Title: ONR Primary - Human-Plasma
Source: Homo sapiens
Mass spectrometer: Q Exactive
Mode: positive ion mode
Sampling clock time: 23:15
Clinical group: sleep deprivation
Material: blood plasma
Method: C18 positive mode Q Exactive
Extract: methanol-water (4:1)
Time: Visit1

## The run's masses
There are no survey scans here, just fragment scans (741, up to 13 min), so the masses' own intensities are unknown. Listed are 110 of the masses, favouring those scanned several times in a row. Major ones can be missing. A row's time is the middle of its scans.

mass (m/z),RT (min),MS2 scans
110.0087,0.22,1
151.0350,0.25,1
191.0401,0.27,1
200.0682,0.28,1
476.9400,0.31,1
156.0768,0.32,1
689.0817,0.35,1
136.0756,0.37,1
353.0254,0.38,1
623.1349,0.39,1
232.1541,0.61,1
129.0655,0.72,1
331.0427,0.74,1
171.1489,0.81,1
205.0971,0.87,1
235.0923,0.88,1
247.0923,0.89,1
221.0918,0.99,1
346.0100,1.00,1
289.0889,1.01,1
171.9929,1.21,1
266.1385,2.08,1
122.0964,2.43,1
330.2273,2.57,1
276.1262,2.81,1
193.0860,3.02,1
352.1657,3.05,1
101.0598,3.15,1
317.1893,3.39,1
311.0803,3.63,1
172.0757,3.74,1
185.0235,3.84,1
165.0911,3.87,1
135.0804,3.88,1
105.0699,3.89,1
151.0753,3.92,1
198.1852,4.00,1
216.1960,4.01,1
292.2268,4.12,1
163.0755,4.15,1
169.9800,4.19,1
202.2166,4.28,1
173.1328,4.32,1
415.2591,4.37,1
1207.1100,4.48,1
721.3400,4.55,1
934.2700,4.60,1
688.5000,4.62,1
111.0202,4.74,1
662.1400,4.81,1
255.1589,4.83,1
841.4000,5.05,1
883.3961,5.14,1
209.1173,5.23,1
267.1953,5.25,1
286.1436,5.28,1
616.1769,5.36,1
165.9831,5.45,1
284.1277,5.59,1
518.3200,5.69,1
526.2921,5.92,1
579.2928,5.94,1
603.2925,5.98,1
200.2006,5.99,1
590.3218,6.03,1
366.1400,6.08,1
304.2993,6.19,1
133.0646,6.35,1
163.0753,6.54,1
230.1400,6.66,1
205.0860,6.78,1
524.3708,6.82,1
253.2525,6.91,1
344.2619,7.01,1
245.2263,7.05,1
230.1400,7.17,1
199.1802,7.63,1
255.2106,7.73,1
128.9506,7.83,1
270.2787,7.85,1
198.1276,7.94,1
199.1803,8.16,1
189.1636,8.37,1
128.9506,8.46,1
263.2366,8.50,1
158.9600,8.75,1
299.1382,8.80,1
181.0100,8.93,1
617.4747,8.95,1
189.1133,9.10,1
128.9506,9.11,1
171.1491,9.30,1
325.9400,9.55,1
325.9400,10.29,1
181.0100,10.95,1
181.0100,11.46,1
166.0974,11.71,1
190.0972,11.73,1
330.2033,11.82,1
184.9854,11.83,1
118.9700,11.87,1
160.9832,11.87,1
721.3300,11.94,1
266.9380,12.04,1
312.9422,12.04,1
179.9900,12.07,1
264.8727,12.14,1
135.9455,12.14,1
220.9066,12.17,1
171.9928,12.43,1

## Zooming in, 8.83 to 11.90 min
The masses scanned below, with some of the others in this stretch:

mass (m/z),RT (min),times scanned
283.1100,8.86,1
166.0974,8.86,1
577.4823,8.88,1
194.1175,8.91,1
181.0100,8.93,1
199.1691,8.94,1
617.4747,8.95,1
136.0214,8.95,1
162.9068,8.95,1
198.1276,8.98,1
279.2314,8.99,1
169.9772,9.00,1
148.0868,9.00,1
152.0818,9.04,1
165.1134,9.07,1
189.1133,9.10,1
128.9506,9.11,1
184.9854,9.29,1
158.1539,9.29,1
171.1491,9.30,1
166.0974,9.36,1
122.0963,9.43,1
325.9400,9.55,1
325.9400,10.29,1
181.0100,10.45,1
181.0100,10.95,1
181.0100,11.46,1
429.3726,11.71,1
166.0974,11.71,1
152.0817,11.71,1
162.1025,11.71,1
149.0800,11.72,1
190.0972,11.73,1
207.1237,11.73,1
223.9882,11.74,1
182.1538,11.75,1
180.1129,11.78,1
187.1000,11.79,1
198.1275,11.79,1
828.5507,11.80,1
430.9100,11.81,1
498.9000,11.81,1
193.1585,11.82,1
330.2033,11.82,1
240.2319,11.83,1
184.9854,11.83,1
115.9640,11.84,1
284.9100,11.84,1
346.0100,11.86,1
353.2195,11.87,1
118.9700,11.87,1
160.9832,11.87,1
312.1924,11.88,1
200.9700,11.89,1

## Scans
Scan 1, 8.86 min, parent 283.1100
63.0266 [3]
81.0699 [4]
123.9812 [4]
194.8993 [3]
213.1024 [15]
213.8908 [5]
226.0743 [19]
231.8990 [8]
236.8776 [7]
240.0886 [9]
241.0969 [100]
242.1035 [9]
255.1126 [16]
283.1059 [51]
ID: C16H15N2O3+; most likely C16H14N2O3 as [M+H]+. No structure assigned. (p = 0.74).
Peaks: m/z 213.1024 C13H13N2O+ loss of C3H2O2 | m/z 226.0743 C13H10N2O2+• | m/z 241.0969 C14H13N2O2+ loss of C2H2O | m/z 255.1126 C15H15N2O2+ loss of CO | m/z 283.1059 precursor

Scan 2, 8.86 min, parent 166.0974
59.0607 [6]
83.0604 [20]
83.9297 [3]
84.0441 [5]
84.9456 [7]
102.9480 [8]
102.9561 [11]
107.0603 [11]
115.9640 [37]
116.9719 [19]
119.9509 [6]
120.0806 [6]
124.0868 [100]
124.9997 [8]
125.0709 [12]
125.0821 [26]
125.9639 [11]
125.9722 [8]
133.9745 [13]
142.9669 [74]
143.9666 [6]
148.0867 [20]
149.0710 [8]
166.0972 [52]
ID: C8H12N3O+; most likely C8H11N3O as [M+H]+. No structure assigned.

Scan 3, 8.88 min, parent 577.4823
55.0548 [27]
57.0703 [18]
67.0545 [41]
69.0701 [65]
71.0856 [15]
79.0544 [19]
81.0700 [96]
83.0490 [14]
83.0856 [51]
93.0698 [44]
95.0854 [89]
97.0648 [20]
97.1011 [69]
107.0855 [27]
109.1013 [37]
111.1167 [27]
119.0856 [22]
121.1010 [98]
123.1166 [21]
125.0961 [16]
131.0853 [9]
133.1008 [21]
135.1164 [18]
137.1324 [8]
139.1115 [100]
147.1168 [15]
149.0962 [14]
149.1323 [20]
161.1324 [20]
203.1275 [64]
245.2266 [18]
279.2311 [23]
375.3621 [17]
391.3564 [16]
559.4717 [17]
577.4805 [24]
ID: A weak lead: FA 36:3;O4, C36H66O6, [M+H-H2O]+. (p = 0.66).
Peaks: m/z 55.0548 C4H7+ | m/z 57.0703 C4H9+ | m/z 67.0545 C5H7+ | m/z 69.0701 C5H9+ | m/z 71.0856 C5H11+ | m/z 79.0544 C6H7+ | m/z 81.0700 C6H9+ | m/z 83.0490 C5H7O+ | m/z 83.0856 C6H11+ | m/z 93.0698 C7H9+ | m/z 95.0854 C7H11+ | m/z 97.0648 C6H9O+ | m/z 97.1011 C7H13+ | m/z 107.0855 C8H11+ | m/z 109.1013 C8H13+ | m/z 111.1167 C8H15+ | m/z 119.0856 C9H11+ | m/z 121.1010 C9H13+ | m/z 123.1166 C9H15+ | m/z 125.0961 C8H13O+ | m/z 131.0853 C10H11+ | m/z 133.1008 C10H13+ | m/z 135.1164 C10H15+ | m/z 137.1324 C10H17+ | m/z 139.1115 C9H15O+ | m/z 147.1168 C11H15+ | m/z 149.0962 C10H13O+ | m/z 149.1323 C11H17+ | m/z 161.1324 C12H17+ | m/z 203.1275 C10H19O4+ | m/z 245.2266 C18H29+ | m/z 279.2311 C18H31O2+ | m/z 375.3621 C26H47O+ | m/z 391.3564 C26H47O2+ | m/z 559.4717 C36H63O4+ loss of H2O | m/z 577.4805 precursor

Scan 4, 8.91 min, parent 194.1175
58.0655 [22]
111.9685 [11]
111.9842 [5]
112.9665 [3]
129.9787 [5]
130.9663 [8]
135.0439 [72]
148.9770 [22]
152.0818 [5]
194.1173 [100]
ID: Tentatively (4-carboxyphenyl)methyl-trimethylazanium, C[N+](C)(C)Cc1ccc(C(=O)O)cc1 (C11H16NO2, [M]+). (p = 0.52).
Candidates for C11H16NO2 [M]+, with the chance of each: (4-carboxyphenyl)methyl-trimethylazanium, C[N+](C)(C)Cc1ccc(C(=O)O)cc1 (0.52) | not listed (0.48)
Peaks: m/z 58.0655 C3H8N+ | m/z 135.0439 C8H7O2+ loss of C3H9N | m/z 194.1173 precursor

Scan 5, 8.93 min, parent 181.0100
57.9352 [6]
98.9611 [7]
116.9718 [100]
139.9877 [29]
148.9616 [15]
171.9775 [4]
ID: Reads as inorganic or metal-containing ion. (p = 0.80)

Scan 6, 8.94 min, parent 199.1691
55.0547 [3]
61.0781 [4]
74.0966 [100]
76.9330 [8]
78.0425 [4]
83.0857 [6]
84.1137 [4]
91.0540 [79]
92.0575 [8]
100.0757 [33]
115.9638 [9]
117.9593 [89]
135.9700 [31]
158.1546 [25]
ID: C12H23O2+; most likely C12H22O2 as [M+H]+. No structure assigned. Much of the strong signal is not assigned to this ion.

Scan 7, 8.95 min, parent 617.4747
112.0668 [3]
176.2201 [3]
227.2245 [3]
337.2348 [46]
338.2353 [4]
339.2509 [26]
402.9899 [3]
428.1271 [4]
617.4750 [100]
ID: Ion formula probably C36H66NaO6+. (p = 0.68).
Peaks: m/z 337.2348 C18H34NaO4+ | m/z 339.2509 C18H36NaO4+ | m/z 617.4750 precursor

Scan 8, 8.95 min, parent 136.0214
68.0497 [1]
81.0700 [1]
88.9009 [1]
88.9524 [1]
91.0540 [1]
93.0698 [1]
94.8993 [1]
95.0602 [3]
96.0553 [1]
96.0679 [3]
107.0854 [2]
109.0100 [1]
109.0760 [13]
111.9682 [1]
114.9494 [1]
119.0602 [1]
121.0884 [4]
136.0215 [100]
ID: Ion formula probably C7H6NS+. This spectrum alone may not be enough to confirm it.

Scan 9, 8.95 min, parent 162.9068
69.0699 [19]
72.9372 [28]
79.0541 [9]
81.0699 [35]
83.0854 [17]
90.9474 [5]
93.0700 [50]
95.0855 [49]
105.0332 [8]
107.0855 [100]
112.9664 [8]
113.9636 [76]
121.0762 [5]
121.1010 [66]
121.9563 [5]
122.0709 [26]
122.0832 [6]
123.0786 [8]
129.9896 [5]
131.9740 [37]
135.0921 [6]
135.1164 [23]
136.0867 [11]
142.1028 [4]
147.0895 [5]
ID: Reads as inorganic or metal-containing ion. This scan alone may not settle the call. (p = 0.78)

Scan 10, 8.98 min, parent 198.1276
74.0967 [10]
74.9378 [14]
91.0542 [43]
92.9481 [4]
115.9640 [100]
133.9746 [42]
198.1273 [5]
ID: The ion is C14H16N+. Much of the strong signal is not assigned to this ion.

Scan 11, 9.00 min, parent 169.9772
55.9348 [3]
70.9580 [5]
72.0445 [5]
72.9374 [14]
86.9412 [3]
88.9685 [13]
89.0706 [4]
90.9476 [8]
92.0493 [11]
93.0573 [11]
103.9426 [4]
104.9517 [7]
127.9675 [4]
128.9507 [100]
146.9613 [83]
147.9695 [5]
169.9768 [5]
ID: Reads as inorganic or metal-containing ion. (p = 0.80)

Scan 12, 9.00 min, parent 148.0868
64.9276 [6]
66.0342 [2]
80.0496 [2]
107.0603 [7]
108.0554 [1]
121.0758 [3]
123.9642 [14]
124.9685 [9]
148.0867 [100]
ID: The ion is C8H10N3+.

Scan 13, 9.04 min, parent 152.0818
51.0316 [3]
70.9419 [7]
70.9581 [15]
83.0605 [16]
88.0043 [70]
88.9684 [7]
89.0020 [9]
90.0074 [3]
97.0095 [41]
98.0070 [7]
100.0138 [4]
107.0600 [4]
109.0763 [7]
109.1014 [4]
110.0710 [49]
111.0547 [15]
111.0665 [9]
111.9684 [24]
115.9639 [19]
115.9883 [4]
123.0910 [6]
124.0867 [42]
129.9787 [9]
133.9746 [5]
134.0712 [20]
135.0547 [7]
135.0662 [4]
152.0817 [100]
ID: The ion is C7H10N3O+.

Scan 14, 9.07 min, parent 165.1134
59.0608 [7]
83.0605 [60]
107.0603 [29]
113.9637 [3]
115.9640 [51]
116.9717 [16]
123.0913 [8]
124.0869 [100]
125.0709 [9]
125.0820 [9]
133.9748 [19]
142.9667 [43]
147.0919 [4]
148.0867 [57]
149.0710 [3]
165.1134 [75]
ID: Ion formula probably C8H13N4+. (p = 0.80).
Peaks: m/z 59.0608 C2H7N2+ | m/z 83.0605 C4H7N2+ loss of C4H6N2 | m/z 107.0603 C6H7N2+ loss of C2H6N2 | m/z 123.0913 C7H11N2+ loss of CH2N2 | m/z 124.0869 C6H10N3+ loss of C2H3N | m/z 125.0820 C5H9N4+ loss of C3H4 | m/z 148.0867 C8H10N3+ loss of NH3 | m/z 165.1134 precursor

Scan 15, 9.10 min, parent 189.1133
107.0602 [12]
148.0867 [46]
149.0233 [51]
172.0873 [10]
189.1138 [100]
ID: The ion is C10H13N4+. (p = 0.92).
Peaks: m/z 107.0602 C6H7N2+ loss of C4H6N2 | m/z 148.0867 C8H10N3+ loss of C2H3N | m/z 172.0873 C10H10N3+ loss of NH3 | m/z 189.1138 precursor

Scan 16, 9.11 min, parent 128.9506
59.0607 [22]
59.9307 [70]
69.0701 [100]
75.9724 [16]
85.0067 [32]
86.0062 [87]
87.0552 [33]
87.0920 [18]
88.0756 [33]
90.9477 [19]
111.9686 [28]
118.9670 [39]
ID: Reads as inorganic or metal-containing ion. This scan alone may not settle the call. (p = 0.78)

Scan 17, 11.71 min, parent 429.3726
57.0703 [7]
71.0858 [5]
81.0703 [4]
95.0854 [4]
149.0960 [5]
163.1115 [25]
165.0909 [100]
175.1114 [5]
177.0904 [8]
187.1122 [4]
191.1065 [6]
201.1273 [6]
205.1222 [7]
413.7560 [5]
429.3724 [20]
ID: The ion is C29H49O2+. (p = 0.98). Likely class: Prenol lipids.
Peaks: m/z 57.0703 C4H9+ | m/z 71.0858 C5H11+ | m/z 81.0703 C6H9+ | m/z 149.0960 C10H13O+ | m/z 163.1115 C11H15O+ | m/z 165.0909 C10H13O2+ | m/z 175.1114 C12H15O+ | m/z 177.0904 C11H13O2+ | m/z 187.1122 C13H15O+ | m/z 191.1065 C12H15O2+ | m/z 201.1273 C14H17O+ | m/z 205.1222 C13H17O2+ | m/z 429.3724 precursor

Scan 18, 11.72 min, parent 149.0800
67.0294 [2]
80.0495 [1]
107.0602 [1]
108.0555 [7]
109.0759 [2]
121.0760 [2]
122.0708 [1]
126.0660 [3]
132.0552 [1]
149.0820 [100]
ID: The ion is C7H9N4+. (p = 0.92).
Peaks: m/z 67.0294 C3H3N2+ loss of C4H6N2 | m/z 80.0495 C5H6N+ loss of C2H3N3 | m/z 107.0602 C6H7N2+ loss of CH2N2 | m/z 108.0555 C5H6N3+ loss of C2H3N | m/z 109.0759 C6H9N2+ loss of CN2 | m/z 122.0708 C6H8N3+ loss of HCN | m/z 132.0552 C7H6N3+ loss of NH3 | m/z 149.0820 precursor

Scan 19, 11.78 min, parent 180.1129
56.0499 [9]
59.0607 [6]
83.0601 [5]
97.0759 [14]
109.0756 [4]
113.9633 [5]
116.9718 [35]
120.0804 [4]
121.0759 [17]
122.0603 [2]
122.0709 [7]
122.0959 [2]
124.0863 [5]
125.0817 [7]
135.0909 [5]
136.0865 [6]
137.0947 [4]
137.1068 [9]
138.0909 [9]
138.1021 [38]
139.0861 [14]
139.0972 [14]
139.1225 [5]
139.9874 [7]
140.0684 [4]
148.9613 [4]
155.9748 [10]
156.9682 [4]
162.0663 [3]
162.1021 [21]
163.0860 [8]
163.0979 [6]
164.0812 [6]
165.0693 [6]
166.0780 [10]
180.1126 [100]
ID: The ion is C9H14N3O+. (p = 0.99).
Peaks: m/z 56.0499 C3H6N+ | m/z 59.0607 C2H7N2+ | m/z 83.0601 C4H7N2+ loss of C5H7NO | m/z 97.0759 C5H9N2+ loss of C4H5NO | m/z 109.0756 C6H9N2+ loss of C3H5NO | m/z 120.0804 C8H10N+ loss of CH4N2O | m/z 121.0759 C7H9N2+ loss of C2H5NO | m/z 122.0603 C7H8NO+ loss of C2H6N2 | m/z 122.0709 C6H8N3+ loss of C3H6O | m/z 122.0959 C8H12N+ loss of CH2N2O | m/z 124.0863 C6H10N3+ loss of C3H4O | m/z 135.0909 C8H11N2+ loss of CH3NO | m/z 136.0865 C7H10N3+ loss of C2H4O | m/z 137.0947 C7H11N3+• | m/z 137.1068 C8H13N2+ loss of HNCO | m/z 138.0909 C8H12NO+ loss of CH2N2 | m/z 138.1021 C7H12N3+ loss of C2H2O | m/z 139.0861 C7H11N2O+ loss of C2H3N | m/z 162.1021 C9H12N3+ loss of H2O | m/z 163.0860 C9H11N2O+ loss of NH3 | m/z 164.0812 C8H10N3O+ loss of CH4 | m/z 180.1126 precursor

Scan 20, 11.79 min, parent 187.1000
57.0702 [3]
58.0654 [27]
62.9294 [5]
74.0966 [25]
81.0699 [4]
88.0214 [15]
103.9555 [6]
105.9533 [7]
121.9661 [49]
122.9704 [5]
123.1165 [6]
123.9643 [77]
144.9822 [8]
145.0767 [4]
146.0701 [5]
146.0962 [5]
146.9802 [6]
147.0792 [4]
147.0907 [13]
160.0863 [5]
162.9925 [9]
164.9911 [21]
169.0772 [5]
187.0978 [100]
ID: By mass alone: 146.0962 C10H12N+, 123.1165 C9H15+, 74.0966 C4H12N+, 58.0654 C3H8N+. No confident formula. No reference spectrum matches.

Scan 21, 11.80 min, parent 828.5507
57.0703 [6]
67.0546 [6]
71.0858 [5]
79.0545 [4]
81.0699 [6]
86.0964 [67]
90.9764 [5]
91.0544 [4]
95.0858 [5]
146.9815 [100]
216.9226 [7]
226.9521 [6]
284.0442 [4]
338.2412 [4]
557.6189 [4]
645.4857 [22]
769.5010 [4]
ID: C46H80NNaO8P+; most likely C46H80NO8P as [M+Na]+. No structure assigned. (p = 0.80). Likely class: Glycerophospholipids.
Peaks: m/z 57.0703 C4H9+ | m/z 67.0546 C5H7+ | m/z 71.0858 C5H11+ | m/z 81.0699 C6H9+ | m/z 86.0964 C5H12N+ | m/z 91.0544 C7H7+ | m/z 95.0858 C7H11+ | m/z 146.9815 C2H5NaO4P+ | m/z 284.0442 C13H12NNaO3P+

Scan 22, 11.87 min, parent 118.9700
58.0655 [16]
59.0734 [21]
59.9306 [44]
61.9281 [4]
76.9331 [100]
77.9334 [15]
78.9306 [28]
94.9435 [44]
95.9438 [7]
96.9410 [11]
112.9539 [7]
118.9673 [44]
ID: Reads as inorganic or metal-containing ion. (p = 0.80)

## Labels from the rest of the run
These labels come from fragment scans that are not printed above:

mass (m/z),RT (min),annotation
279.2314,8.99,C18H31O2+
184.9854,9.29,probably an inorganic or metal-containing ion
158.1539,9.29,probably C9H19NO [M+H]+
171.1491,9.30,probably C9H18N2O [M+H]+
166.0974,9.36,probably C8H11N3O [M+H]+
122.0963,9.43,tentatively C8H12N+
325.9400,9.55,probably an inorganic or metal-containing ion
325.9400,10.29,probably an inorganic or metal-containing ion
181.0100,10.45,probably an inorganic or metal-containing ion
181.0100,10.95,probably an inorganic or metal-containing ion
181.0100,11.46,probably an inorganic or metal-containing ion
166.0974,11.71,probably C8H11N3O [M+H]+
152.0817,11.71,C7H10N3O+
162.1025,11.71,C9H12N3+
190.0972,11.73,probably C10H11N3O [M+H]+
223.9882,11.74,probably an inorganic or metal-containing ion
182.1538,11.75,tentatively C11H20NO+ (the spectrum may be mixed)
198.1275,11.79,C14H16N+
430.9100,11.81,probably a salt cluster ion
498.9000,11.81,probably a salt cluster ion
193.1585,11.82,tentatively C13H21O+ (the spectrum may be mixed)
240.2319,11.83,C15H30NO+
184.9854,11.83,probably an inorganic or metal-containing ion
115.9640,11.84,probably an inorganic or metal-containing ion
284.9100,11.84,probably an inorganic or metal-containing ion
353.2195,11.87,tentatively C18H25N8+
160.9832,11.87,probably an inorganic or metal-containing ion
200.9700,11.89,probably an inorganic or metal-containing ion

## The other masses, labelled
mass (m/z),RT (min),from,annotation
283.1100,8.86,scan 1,probably C16H14N2O3 [M+H]+
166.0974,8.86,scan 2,probably C8H11N3O [M+H]+
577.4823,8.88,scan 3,"tentatively FA 36:3;O4, C36H66O6 [M+H-H2O]+"
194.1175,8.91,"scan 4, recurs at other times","tentatively (4-carboxyphenyl)methyl-trimethylazanium, C11H16NO2 [M]+, usually a lab contaminant (perhaps background, or a peak's tail)"
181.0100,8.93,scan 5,probably an inorganic or metal-containing ion
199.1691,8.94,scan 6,probably C12H22O2 [M+H]+ (the spectrum may be mixed)
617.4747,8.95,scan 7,tentatively C36H66NaO6+
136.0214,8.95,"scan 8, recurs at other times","tentatively C7H6NS+ (perhaps background, or a peak's tail)"
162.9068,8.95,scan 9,probably an inorganic or metal-containing ion
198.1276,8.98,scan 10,probably C14H16N+ (the spectrum may be mixed)
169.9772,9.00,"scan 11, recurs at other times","probably an inorganic or metal-containing ion (perhaps background, or a peak's tail)"
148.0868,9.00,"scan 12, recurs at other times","probably C8H10N3+ (perhaps background, or a peak's tail)"
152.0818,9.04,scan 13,probably C7H10N3O+
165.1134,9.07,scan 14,tentatively C8H13N4+
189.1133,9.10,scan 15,C10H13N4+
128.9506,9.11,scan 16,probably an inorganic or metal-containing ion
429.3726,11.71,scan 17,C29H49O2+
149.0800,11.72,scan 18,C7H9N4+
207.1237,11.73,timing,probably [M+NH4]+ of the molecule that gives 190.0972 (C10H11N3O)
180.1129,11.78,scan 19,C9H14N3O+
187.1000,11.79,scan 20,no label
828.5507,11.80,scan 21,probably C46H80NO8P [M+Na]+
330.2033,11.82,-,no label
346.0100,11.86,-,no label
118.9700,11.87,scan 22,probably an inorganic or metal-containing ion
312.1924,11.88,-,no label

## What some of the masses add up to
- At 11.73 min, 2 masses probably come from one molecule, C10H11N3O: 190.0972 [M+H]+ and 207.1237 [M+NH4]+.